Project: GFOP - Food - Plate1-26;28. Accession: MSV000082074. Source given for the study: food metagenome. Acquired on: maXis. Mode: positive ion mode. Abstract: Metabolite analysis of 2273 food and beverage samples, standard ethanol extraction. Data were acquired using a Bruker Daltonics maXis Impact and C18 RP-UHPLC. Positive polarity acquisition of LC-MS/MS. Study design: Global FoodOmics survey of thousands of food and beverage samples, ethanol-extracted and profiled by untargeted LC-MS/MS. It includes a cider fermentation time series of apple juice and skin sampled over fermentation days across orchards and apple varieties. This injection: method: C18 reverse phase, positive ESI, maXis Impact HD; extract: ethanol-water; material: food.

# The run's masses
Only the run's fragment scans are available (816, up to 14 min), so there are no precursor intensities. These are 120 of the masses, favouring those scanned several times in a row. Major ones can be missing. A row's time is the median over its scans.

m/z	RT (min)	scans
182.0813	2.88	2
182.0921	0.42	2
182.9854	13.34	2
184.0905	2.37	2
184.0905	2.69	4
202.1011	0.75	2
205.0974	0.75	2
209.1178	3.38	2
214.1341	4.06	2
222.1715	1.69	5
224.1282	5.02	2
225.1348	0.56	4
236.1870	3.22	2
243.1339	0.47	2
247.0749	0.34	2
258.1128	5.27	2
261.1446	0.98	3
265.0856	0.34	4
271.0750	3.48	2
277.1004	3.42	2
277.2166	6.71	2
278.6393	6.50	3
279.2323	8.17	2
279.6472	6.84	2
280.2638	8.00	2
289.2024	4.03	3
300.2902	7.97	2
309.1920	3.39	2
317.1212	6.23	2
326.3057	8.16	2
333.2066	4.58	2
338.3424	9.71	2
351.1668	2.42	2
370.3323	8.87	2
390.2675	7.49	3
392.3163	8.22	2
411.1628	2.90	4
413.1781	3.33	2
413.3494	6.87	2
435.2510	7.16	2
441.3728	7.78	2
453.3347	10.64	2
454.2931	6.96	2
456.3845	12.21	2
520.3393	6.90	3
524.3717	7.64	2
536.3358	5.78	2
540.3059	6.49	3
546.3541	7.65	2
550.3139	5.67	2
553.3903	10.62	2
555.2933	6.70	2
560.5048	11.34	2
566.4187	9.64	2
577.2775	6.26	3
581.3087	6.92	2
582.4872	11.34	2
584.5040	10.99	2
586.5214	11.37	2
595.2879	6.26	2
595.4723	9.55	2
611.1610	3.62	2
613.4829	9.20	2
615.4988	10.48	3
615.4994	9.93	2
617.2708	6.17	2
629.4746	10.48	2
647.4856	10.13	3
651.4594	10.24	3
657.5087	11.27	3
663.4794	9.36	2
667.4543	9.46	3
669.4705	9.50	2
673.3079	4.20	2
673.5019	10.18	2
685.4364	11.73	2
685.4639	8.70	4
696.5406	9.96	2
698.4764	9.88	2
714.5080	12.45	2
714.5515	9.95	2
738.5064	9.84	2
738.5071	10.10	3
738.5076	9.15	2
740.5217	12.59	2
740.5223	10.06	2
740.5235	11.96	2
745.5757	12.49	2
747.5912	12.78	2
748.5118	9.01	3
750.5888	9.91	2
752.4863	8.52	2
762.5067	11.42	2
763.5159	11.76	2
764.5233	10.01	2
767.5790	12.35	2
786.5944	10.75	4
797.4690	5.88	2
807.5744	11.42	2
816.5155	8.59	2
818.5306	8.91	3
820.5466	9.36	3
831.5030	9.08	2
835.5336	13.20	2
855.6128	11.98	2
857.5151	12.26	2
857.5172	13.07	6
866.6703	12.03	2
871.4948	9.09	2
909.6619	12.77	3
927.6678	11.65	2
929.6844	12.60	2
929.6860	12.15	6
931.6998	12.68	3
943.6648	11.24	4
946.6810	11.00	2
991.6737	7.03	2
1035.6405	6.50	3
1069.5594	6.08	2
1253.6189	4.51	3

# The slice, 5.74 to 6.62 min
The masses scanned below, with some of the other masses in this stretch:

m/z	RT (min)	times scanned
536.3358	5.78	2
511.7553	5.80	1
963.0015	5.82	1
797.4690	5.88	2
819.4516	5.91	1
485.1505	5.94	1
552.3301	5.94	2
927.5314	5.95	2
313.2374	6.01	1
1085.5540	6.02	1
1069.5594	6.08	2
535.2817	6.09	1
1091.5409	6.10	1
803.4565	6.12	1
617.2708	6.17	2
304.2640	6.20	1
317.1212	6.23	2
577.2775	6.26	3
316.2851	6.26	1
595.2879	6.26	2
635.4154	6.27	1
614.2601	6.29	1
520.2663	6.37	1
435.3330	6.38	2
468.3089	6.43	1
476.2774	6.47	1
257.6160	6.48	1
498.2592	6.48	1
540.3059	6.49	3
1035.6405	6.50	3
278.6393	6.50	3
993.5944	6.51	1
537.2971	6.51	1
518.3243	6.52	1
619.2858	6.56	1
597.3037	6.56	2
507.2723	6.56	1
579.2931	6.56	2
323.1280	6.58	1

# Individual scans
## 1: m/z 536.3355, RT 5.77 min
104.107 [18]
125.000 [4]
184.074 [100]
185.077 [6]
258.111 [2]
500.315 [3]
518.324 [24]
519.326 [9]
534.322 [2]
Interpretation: C26H51NO8P+; most likely C26H50NO8P as [M+H]+. No structure assigned. (p = 0.80).
Peaks: m/z 518.324 C26H49NO7P+ loss of H2O | m/z 184.074 C5H15NO4P+ | m/z 104.107 C5H14NO+

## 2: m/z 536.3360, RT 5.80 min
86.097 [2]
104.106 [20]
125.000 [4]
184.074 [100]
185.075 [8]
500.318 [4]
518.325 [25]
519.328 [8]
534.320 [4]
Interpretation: C26H51NO8P+; most likely C26H50NO8P as [M+H]+. No structure assigned. (p = 0.80).
Peaks: m/z 518.325 C26H49NO7P+ loss of H2O | m/z 184.074 C5H15NO4P+ | m/z 104.106 C5H14NO+

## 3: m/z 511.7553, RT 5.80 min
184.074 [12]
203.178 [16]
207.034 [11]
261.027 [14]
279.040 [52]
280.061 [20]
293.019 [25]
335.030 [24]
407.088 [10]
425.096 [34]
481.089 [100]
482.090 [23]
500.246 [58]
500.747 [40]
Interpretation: No confident match or formula.

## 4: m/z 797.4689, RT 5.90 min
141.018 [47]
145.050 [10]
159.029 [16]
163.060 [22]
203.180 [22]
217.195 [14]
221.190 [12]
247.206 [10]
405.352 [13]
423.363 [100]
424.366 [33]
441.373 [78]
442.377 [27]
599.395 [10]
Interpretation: [M+H]+ of C42H68O14; a weak lead is Soyasaponin III, CC1(C)CC(O)C2(C)CCC3(C)C(=CCC4C5(C)CCC(OC6OC(C(=O)O)C(O)C(O)C6OC6OC(CO)C(O)C(O)C6O)C(C)(CO)C5CCC43C)C2C1 or something close to it. (p = 0.69). Likely class: Prenol lipids.
Peaks: m/z 599.395 C36H55O7+ | m/z 441.373 C30H49O2+ | m/z 423.363 C30H47O+ | m/z 405.352 C30H45+ | m/z 247.206 C17H27O+ | m/z 221.190 C15H25O+ | m/z 217.195 C16H25+ | m/z 203.180 C15H23+ | m/z 163.060 C6H11O5+ | m/z 159.029 C6H7O5+ | m/z 145.050 C6H9O4+ | m/z 141.018 C6H5O4+

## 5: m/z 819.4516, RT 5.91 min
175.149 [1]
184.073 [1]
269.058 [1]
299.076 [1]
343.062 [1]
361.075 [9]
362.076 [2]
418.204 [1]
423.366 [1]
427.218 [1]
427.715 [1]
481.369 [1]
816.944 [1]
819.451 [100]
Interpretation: Appears at about the same time as scan 4, and together they fit one molecule, C42H68O14, as [M+H]+ there and [M+Na]+ here. [M+Na]+ of C42H68O14; a weak lead is Soyasaponin III, CC1(C)CC(O)C2(C)CCC3(C)C(=CCC4C5(C)CCC(OC6OC(C(=O)O)C(O)C(O)C6OC6OC(CO)C(O)C(O)C6O)C(C)(CO)C5CCC43C)C2C1 or something close to it. (p = 0.55). Likely class: Prenol lipids.
Peaks: m/z 819.451 precursor | m/z 481.369 C32H49O3+ | m/z 427.218 C18H35O11+ | m/z 361.075 C12H18NaO11+ | m/z 299.076 C13H15O8+ | m/z 175.149 C13H19+

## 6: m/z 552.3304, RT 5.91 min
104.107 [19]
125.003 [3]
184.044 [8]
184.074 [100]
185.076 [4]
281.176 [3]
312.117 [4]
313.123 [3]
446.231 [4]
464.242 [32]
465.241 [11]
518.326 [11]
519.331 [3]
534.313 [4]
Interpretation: C26H51NO9P+; most likely C26H50NO9P as [M+H]+. No structure assigned. (p = 0.98). Likely class: Glycerophospholipids.
Peaks: m/z 464.242 C21H39NO8P+ loss of C5H12O | m/z 184.074 C5H15NO4P+ | m/z 104.107 C5H14NO+

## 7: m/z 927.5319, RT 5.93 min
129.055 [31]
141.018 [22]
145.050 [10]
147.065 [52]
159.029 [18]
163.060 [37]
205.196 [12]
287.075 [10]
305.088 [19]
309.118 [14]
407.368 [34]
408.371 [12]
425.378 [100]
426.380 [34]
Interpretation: C48H79O17+; most likely C48H78O17 as [M+H]+. No structure assigned. (p = 0.98).
Peaks: m/z 425.378 C30H49O+ | m/z 407.368 C30H47+ | m/z 309.118 C12H21O9+ | m/z 305.088 C12H17O9+ | m/z 287.075 C12H15O8+ | m/z 205.196 C15H25+ | m/z 163.060 C6H11O5+ | m/z 159.029 C6H7O5+ | m/z 147.065 C6H11O4+ | m/z 145.050 C6H9O4+ | m/z 141.018 C6H5O4+ | m/z 129.055 C6H9O3+

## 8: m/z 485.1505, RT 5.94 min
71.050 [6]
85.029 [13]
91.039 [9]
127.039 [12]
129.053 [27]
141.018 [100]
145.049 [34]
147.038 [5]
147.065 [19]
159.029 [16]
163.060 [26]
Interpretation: Ion formula C18H29O15+; adduct and structure open. (p = 0.99).
Peaks: m/z 163.060 C6H11O5+ | m/z 159.029 C6H7O5+ | m/z 147.065 C6H11O4+ | m/z 145.049 C6H9O4+ | m/z 141.018 C6H5O4+ | m/z 127.039 C6H7O3+ | m/z 91.039 C3H7O3+ | m/z 85.029 C4H5O2+ | m/z 71.050 C4H7O+

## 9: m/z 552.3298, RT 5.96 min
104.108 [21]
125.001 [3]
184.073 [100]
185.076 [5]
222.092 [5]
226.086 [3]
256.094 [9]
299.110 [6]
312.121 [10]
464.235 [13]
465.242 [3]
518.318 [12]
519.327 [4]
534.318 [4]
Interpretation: A weak lead: LPC 18:2;O2, C26H50NO9P, [M+H]+. (p = 0.90).
Peaks: m/z 534.318 C26H49NO8P+ loss of H2O | m/z 312.121 C11H23NO7P+ | m/z 256.094 C8H19NO6P+ | m/z 222.092 C15H12NO+ | m/z 184.073 C5H15NO4P+ | m/z 104.108 C5H14NO+

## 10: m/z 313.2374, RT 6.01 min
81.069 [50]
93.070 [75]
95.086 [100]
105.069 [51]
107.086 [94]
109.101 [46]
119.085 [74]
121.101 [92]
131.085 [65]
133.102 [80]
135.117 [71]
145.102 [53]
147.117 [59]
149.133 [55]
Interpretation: Ion formula C18H33O4+; adduct and structure open. (p = 1.00).
Peaks: m/z 149.133 C11H17+ | m/z 147.117 C11H15+ | m/z 145.102 C11H13+ | m/z 135.117 C10H15+ | m/z 133.102 C10H13+ | m/z 131.085 C10H11+ | m/z 121.101 C9H13+ | m/z 119.085 C9H11+ | m/z 109.101 C8H13+ | m/z 107.086 C8H11+ | m/z 105.069 C8H9+ | m/z 95.086 C7H11+ | m/z 93.070 C7H9+ | m/z 81.069 C6H9+

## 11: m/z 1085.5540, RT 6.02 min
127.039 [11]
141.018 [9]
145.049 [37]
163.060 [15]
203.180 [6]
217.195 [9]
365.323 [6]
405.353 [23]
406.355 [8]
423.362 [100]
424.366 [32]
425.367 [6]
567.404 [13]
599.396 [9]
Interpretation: Likely CC1=C(O)C(=O)CC(OC2CC(C)(C)CC3C4=CCC5C6(C)CCC(OC7OC(C(=O)O)C(O)C(O)C7OC7OC(CO)C(O)C(O)C7OC7OC(CO)C(O)C(O)C7O)C(C)(CO)C6CCC5(C)C4(C)CCC23C)O1 or a close isomer (C54H84O22, [M+H]+). (p = 0.70).
Peaks: m/z 599.396 C36H55O7+ | m/z 423.362 C30H47O+ | m/z 405.353 C30H45+ | m/z 217.195 C16H25+ | m/z 203.180 C15H23+ | m/z 163.060 C6H11O5+ | m/z 145.049 C6H9O4+ | m/z 141.018 C6H5O4+ | m/z 127.039 C6H7O3+

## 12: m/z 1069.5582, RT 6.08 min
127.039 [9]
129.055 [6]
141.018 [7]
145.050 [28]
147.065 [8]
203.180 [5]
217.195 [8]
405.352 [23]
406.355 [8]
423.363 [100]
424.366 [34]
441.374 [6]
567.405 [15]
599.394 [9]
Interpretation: Likely Soyasaponin bg, CC1=C(O)C(=O)CC(OC2CC(C)(C)CC3C4=CCC5C6(C)CCC(OC7OC(C(=O)O)C(O)C(O)C7OC7OC(CO)C(O)C(O)C7OC7OC(C)C(O)C(O)C7O)C(C)(CO)C6CCC5(C)C4(C)CCC23C)O1 or a close isomer (C54H84O21, [M+H]+). (p = 0.72).
Peaks: m/z 599.394 C36H55O7+ | m/z 441.374 C30H49O2+ | m/z 423.363 C30H47O+ | m/z 405.352 C30H45+ | m/z 217.195 C16H25+ | m/z 203.180 C15H23+ | m/z 147.065 C6H11O4+ | m/z 145.050 C6H9O4+ | m/z 141.018 C6H5O4+ | m/z 129.055 C6H9O3+ | m/z 127.039 C6H7O3+

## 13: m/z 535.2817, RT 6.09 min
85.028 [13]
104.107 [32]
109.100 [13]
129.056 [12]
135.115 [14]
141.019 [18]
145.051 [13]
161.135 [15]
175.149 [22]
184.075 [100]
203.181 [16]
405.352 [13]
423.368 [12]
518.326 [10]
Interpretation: Low-mass fragments fit 141.019 C6H5O4+, 104.107 C5H14NO+, 85.028 C4H5O2+. Commonly read as 104.107 (choline), though other structures fit.

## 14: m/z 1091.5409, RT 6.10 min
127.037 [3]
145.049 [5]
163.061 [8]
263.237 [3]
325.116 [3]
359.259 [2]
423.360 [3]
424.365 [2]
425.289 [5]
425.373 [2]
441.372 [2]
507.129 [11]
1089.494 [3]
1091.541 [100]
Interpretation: Appears at about the same time as scan 12, and the two masses fit one molecule, C54H84O21, as [M+H]+ there and [M+Na]+ here. [M+Na]+ of C54H84O21; a weak lead is Soyasaponin bg, CC1=C(O)C(=O)CC(OC2CC(C)(C)CC3C4=CCC5C6(C)CCC(OC7OC(C(=O)O)C(O)C(O)C7OC7OC(CO)C(O)C(O)C7OC7OC(C)C(O)C(O)C7O)C(C)(CO)C6CCC5(C)C4(C)CCC23C)O1 or something close to it. (p = 0.70).
Peaks: m/z 1091.541 precursor | m/z 507.129 C27H23O10+ | m/z 423.360 C28H48NaO+ | m/z 359.259 C23H35O3+ | m/z 263.237 C18H31O+ | m/z 163.061 C6H11O5+ | m/z 145.049 C6H9O4+ | m/z 127.037 C4H8NaO3+

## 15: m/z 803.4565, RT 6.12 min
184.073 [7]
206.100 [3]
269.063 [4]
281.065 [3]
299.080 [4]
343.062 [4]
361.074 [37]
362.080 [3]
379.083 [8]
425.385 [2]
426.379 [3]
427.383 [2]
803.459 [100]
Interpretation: [M+Na]+ of C42H68O13; a weak lead is CC1(C)CCC2(C)C(O)CC3(C)C(=CCC4C5(C)CCC(OC6OC(C(=O)O)C(O)C(O)C6OC6OC(CO)C(O)C(O)C6O)C(C)(C)C5CCC43C)C2C1 or something close to it. (p = 0.52).
Peaks: m/z 803.459 precursor | m/z 379.083 C21H15O7+ | m/z 361.074 C12H18NaO11+ | m/z 343.062 C12H16NaO10+ | m/z 281.065 C13H13O7+ | m/z 269.063 C10H14NaO7+

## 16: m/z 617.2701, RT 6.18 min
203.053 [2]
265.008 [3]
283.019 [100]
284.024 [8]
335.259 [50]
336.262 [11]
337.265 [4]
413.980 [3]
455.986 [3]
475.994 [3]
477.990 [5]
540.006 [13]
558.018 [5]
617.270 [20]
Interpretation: C27H47NaO12P+; most likely C27H47O12P as [M+Na]+. No structure assigned. (p = 0.96). Likely class: Glycerophospholipids.
Peaks: m/z 617.270 precursor | m/z 335.259 C21H35O3+ | m/z 283.019 C6H13NaO9P+

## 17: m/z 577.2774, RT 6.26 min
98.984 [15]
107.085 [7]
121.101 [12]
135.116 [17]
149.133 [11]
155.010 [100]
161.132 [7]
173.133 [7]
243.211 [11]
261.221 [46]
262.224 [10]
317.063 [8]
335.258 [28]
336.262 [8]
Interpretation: Tentative composition C27H46O11P+. (p = 0.78).
Peaks: m/z 335.258 C21H35O3+ | m/z 317.063 C9H18O10P+ | m/z 261.221 C18H29O+ | m/z 243.211 C18H27+ | m/z 173.133 C13H17+ | m/z 161.132 C12H17+ | m/z 155.010 C3H8O5P+ | m/z 149.133 C11H17+ | m/z 135.116 C10H15+ | m/z 121.101 C9H13+ | m/z 107.085 C8H11+ | m/z 98.984 H4O4P+

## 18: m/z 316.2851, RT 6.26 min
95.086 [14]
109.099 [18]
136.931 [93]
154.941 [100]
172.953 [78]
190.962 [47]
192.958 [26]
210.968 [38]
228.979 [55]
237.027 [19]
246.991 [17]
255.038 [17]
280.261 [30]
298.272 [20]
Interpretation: Tentative composition C18H38NO3+. A better scan would help confirm this. Much of the strong signal is not assigned to this ion.

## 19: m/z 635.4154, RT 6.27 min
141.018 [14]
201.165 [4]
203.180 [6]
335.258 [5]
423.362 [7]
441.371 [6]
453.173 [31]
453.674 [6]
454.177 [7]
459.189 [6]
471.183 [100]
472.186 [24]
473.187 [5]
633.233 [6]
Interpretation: C36H59O9+; most likely C36H58O9 as [M+H]+. No structure assigned. Much of the strong signal is not assigned to this ion.

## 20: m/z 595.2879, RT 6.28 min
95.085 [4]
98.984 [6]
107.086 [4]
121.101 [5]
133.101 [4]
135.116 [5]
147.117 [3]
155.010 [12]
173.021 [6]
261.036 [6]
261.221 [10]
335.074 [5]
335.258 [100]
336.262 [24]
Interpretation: Likely the lipid LPI 18:3 (C27H47O12P, [M+H]+). (p = 0.78).
Peaks: m/z 335.258 C21H35O3+ | m/z 335.074 C9H20O11P+ | m/z 261.221 C18H29O+ | m/z 261.036 C6H14O9P+ | m/z 173.021 C3H10O6P+ | m/z 155.010 C3H8O5P+ | m/z 135.116 C10H15+ | m/z 121.101 C9H13+ | m/z 98.984 H4O4P+

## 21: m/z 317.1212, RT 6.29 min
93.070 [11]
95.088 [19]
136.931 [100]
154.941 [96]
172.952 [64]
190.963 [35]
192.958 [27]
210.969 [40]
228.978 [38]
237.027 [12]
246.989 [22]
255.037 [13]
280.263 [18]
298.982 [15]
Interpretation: Low-mass fragments fit 93.070 C7H9+.

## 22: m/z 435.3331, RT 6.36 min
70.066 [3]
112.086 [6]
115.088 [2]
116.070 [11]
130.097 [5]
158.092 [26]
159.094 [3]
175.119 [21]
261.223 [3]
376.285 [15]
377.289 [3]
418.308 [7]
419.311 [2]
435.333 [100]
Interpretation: C24H43N4O3+; most likely C24H42N4O3 as [M+H]+. No structure assigned. (p = 0.98). Likely class: Carboxylic acids and derivatives.
Peaks: m/z 435.333 precursor | m/z 418.308 C24H40N3O3+ loss of NH3 | m/z 376.285 C23H38NO3+ loss of CH5N3 | m/z 175.119 C6H15N4O2+ | m/z 158.092 C6H12N3O2+ | m/z 130.097 C5H12N3O+ | m/z 116.070 C5H10NO2+ | m/z 115.088 C5H11N2O+ | m/z 112.086 C5H10N3+ | m/z 70.066 C4H8N+

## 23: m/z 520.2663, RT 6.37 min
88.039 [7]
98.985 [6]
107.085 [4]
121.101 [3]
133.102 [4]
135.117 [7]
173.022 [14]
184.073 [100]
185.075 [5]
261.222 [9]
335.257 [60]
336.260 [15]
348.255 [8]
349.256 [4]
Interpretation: Likely the lipid LPS 18:3 (C24H42NO9P, [M+H]+). (p = 0.75).
Peaks: m/z 335.257 C21H35O3+ | m/z 261.222 C18H29O+ | m/z 184.073 C5H15NO4P+ | m/z 173.022 C3H10O6P+ | m/z 135.117 C10H15+ | m/z 98.985 H4O4P+ | m/z 88.039 C3H6NO2+

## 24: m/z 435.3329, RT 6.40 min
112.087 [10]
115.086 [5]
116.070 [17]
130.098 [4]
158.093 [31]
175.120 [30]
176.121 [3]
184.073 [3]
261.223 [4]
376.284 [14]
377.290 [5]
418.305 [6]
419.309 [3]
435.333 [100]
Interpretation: C24H43N4O3+; most likely C24H42N4O3 as [M+H]+. No structure assigned. (p = 0.98). Likely class: Carboxylic acids and derivatives.
Peaks: m/z 435.333 precursor | m/z 418.305 C24H40N3O3+ loss of NH3 | m/z 376.284 C23H38NO3+ loss of CH5N3 | m/z 175.120 C6H15N4O2+ | m/z 158.093 C6H12N3O2+ | m/z 130.098 C5H12N3O+ | m/z 116.070 C5H10NO2+ | m/z 115.086 C5H11N2O+ | m/z 112.087 C5H10N3+

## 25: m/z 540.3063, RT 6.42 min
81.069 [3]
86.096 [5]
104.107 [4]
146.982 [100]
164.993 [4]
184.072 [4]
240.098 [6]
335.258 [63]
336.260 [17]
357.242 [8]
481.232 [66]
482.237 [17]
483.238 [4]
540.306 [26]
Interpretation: C26H48NNaO7P+; most likely C26H48NO7P as [M+Na]+. No structure assigned. (p = 0.98). Likely class: Glycerophospholipids.
Peaks: m/z 540.306 precursor | m/z 481.232 C23H39NaO7P+ loss of C3H9N | m/z 357.242 C23H33O3+ | m/z 335.258 C21H35O3+ | m/z 146.982 C2H5NaO4P+ | m/z 104.107 C5H14NO+ | m/z 86.096 C5H12N+

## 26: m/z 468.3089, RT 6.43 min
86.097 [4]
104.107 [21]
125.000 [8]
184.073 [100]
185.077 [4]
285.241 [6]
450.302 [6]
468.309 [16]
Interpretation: lysophosphatidylcholine; LPC 14:0; C22H46NO7P; [M+H]+. The spectrum gives chain length, not branching or attachment site.
Peaks: m/z 468.309 precursor | m/z 184.073 C5H15NO4P+ | m/z 125.000 C2H6O4P+ | m/z 104.107 C5H14NO+

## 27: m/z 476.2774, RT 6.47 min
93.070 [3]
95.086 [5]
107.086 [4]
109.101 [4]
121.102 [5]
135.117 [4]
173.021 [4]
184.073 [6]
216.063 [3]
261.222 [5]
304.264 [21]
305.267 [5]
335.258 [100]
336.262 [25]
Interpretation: Ion formula C23H43NO7P+; adduct and structure open. (p = 1.00). Likely class: Glycerophospholipids.
Peaks: m/z 335.258 C21H35O3+ | m/z 304.264 C20H34NO+ | m/z 261.222 C18H29O+ | m/z 184.073 C5H15NO4P+ | m/z 135.117 C10H15+ | m/z 121.102 C9H13+ | m/z 95.086 C7H11+

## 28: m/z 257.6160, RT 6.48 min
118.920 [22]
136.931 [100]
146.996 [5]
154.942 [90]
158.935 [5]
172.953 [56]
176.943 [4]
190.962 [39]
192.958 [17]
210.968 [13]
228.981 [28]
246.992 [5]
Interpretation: Reads as inorganic or metal-containing ion. (p = 0.80)

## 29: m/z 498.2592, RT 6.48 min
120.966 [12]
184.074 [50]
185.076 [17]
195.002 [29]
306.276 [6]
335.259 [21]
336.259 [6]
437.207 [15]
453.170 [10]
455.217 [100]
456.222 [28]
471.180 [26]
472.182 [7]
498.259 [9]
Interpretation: A weak lead: LPE 18:3, C23H42NO7P, [M+Na]+. (p = 0.62).
Peaks: m/z 498.259 precursor | m/z 455.217 C21H37NaO7P+ loss of C2H5N | m/z 437.207 C21H35NaO6P+ loss of C2H7NO | m/z 335.259 C21H35O3+ | m/z 306.276 C18H37NNaO+

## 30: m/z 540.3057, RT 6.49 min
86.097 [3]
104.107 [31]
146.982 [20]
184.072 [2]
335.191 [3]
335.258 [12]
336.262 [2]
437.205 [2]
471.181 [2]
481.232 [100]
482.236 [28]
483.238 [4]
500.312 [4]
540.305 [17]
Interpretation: C26H48NNaO7P+; most likely C26H48NO7P as [M+Na]+. No structure assigned. (p = 0.97). Likely class: Glycerophospholipids.
Peaks: m/z 540.305 precursor | m/z 481.232 C23H39NaO7P+ loss of C3H9N | m/z 335.258 C21H35O3+ | m/z 146.982 C2H5NaO4P+ | m/z 104.107 C5H14NO+

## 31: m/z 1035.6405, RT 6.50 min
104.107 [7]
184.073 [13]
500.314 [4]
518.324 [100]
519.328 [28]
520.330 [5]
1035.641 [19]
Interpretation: Comes out with scan 25, and the two masses fit one molecule, C26H48NO7P, as [M+Na]+ there and [2M+H]+ here. A weak lead: LPC 18:3, C26H48NO7P, [2M+H]+. This ion alone may not settle the call. (p = 0.69).
Peaks: m/z 1035.641 precursor | m/z 518.324 C26H49NO7P+ | m/z 184.073 C5H15NO4P+ | m/z 104.107 C5H14NO+

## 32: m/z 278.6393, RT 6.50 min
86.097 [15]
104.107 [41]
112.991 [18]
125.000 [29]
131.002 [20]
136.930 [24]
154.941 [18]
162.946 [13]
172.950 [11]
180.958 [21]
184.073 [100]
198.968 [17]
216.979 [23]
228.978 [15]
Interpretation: No confident match or formula.

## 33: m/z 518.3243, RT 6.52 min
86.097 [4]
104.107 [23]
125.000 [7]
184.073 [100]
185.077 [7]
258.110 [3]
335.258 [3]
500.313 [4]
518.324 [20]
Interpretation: Comes out with scan 31, and together they fit one molecule, C26H48NO7P, as [2M+H]+ there and [M+H]+ here. LPC 18:3, C26H48NO7P, [M+H]+; lysophosphatidylcholine by its class-specific fragments. Double-bond position and branching are not determined.
Peaks: m/z 518.324 precursor | m/z 500.313 C26H47NO6P+ loss of H2O | m/z 184.073 C5H15NO4P+ | m/z 125.000 C2H6O4P+ | m/z 104.107 C5H14NO+ | m/z 86.097 C5H12N+

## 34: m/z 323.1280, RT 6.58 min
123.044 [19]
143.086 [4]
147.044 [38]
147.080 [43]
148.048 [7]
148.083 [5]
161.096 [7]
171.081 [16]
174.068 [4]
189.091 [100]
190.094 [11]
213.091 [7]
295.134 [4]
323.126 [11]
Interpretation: C20H19O4+; most likely C20H18O4 as [M+H]+. No structure assigned. (p = 0.98). Likely class: Isoflavonoids.
Peaks: m/z 323.126 precursor | m/z 213.091 C14H13O2+ | m/z 189.091 C12H13O2+ | m/z 171.081 C12H11O+ | m/z 161.096 C11H13O+ | m/z 147.080 C10H11O+ | m/z 147.044 C9H7O2+ | m/z 143.086 C11H11+ | m/z 123.044 C7H7O2+
Chance of each structure for C20H18O4 [M+H]+: Neorautenol, CC1(C)C=Cc2cc3c(cc2O1)OCC1c2ccc(O)cc2OC31, p=0.07 | C=C(C)C1Cc2cc3c(cc2O1)OCC1c2ccc(O)cc2OC31, p=0.05 | Shinpterocarpin, CC1(C)C=Cc2c(ccc3c2OCC2c4ccc(O)cc4OC32)O1, p=0.04 | not listed, p=0.84

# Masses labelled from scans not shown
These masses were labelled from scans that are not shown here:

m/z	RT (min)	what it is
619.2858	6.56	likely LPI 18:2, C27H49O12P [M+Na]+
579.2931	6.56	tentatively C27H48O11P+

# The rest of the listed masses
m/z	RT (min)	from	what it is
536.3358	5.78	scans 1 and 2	probably C26H50NO8P [M+H]+
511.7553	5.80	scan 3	unassigned
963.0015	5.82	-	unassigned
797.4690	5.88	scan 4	tentatively Soyasaponin III or an isomer, C42H68O14 [M+H]+
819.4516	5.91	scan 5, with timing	probably [M+Na]+ of the molecule that gives 797.4690 (tentatively Soyasaponin III or an isomer)
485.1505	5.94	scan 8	C18H29O15+
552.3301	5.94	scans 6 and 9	tentatively LPC 18:2;O2, C26H50NO9P [M+H]+
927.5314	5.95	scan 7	probably C48H78O17 [M+H]+
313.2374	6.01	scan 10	C18H33O4+
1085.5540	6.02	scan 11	likely CC1=C(O)C(=O)CC(OC2CC(C)(C)CC3C4=CCC5C6(C)CCC(OC7OC(C(=O)O)C(O)C(O)C7OC7OC(CO)C(O)C(O)C7OC7OC(CO)C(O)C(O)C7O)C(C)(CO)C6CCC5(C)C4(C)CCC23C)O1 or an isomer, C54H84O22 [M+H]+
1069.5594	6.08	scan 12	likely Soyasaponin bg or an isomer, C54H84O21 [M+H]+
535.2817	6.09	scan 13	unassigned
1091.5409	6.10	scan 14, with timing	probably [M+Na]+ of the molecule that gives 1069.5594 (likely Soyasaponin bg or an isomer)
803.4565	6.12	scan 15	tentatively CC1(C)CCC2(C)C(O)CC3(C)C(=CCC4C5(C)CCC(OC6OC(C(=O)O)C(O)C(O)C6OC6OC(CO)C(O)C(O)C6O)C(C)(C)C5CCC43C)C2C1 or an isomer, C42H68O13 [M+Na]+
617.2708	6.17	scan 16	probably C27H47O12P [M+Na]+
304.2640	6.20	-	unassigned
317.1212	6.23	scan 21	unassigned
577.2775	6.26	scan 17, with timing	probably [M+H-H2O]+ of the molecule that gives 595.2879 (likely LPI 18:3)
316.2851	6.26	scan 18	tentatively C18H38NO3+ (the spectrum may be mixed)
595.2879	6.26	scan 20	likely LPI 18:3, C27H47O12P [M+H]+
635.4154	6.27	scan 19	probably C36H58O9 [M+H]+ (the spectrum may be mixed)
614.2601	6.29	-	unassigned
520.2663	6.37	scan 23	likely LPS 18:3, C24H42NO9P [M+H]+
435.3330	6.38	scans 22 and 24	probably C24H42N4O3 [M+H]+
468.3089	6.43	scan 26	LPC 14:0, C22H46NO7P [M+H]+
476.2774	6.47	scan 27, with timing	probably [M+H]+ of the molecule that gives 498.2592 (tentatively LPE 18:3)
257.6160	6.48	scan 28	probably an inorganic or metal-containing ion
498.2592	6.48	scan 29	tentatively LPE 18:3, C23H42NO7P [M+Na]+
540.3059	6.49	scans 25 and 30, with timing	probably [M+Na]+ of the molecule that gives 518.3243 (LPC 18:3)
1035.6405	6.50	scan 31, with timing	probably [2M+H]+ of the molecule that gives 518.3243 (LPC 18:3)
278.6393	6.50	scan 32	unassigned
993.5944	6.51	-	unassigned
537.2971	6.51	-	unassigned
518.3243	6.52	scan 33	LPC 18:3, C26H48NO7P [M+H]+
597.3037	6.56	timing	probably [M+H]+ of the molecule that gives 619.2858 (likely LPI 18:2)
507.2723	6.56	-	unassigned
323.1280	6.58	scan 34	probably C20H18O4 [M+H]+

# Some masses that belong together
- At 5.88 min, 2 masses probably come from one molecule, tentatively Soyasaponin III or an isomer (C42H68O14): 797.4690 [M+H]+ and 819.4516 [M+Na]+.
- At 6.08 min, 2 masses probably come from one molecule, likely Soyasaponin bg or an isomer (C54H84O21): 1069.5594 [M+H]+ and 1091.5409 [M+Na]+.
- At 6.26 min, 2 masses probably come from one molecule, likely LPI 18:3 (C27H47O12P): 595.2879 [M+H]+ and 577.2775 [M+H-H2O]+.
- At 6.48 min, 2 masses probably come from one molecule, tentatively LPE 18:3 (C23H42NO7P): 498.2592 [M+Na]+ and 476.2774 [M+H]+.
- At 6.52 min, 3 masses probably come from one molecule, LPC 18:3 (C26H48NO7P): 518.3243 [M+H]+, 540.3059 [M+Na]+ and 1035.6405 [2M+H]+.
- At 6.56 min, 2 masses probably come from one molecule, likely LPI 18:2 (C27H49O12P): 619.2858 [M+Na]+ and 597.3037 [M+H]+.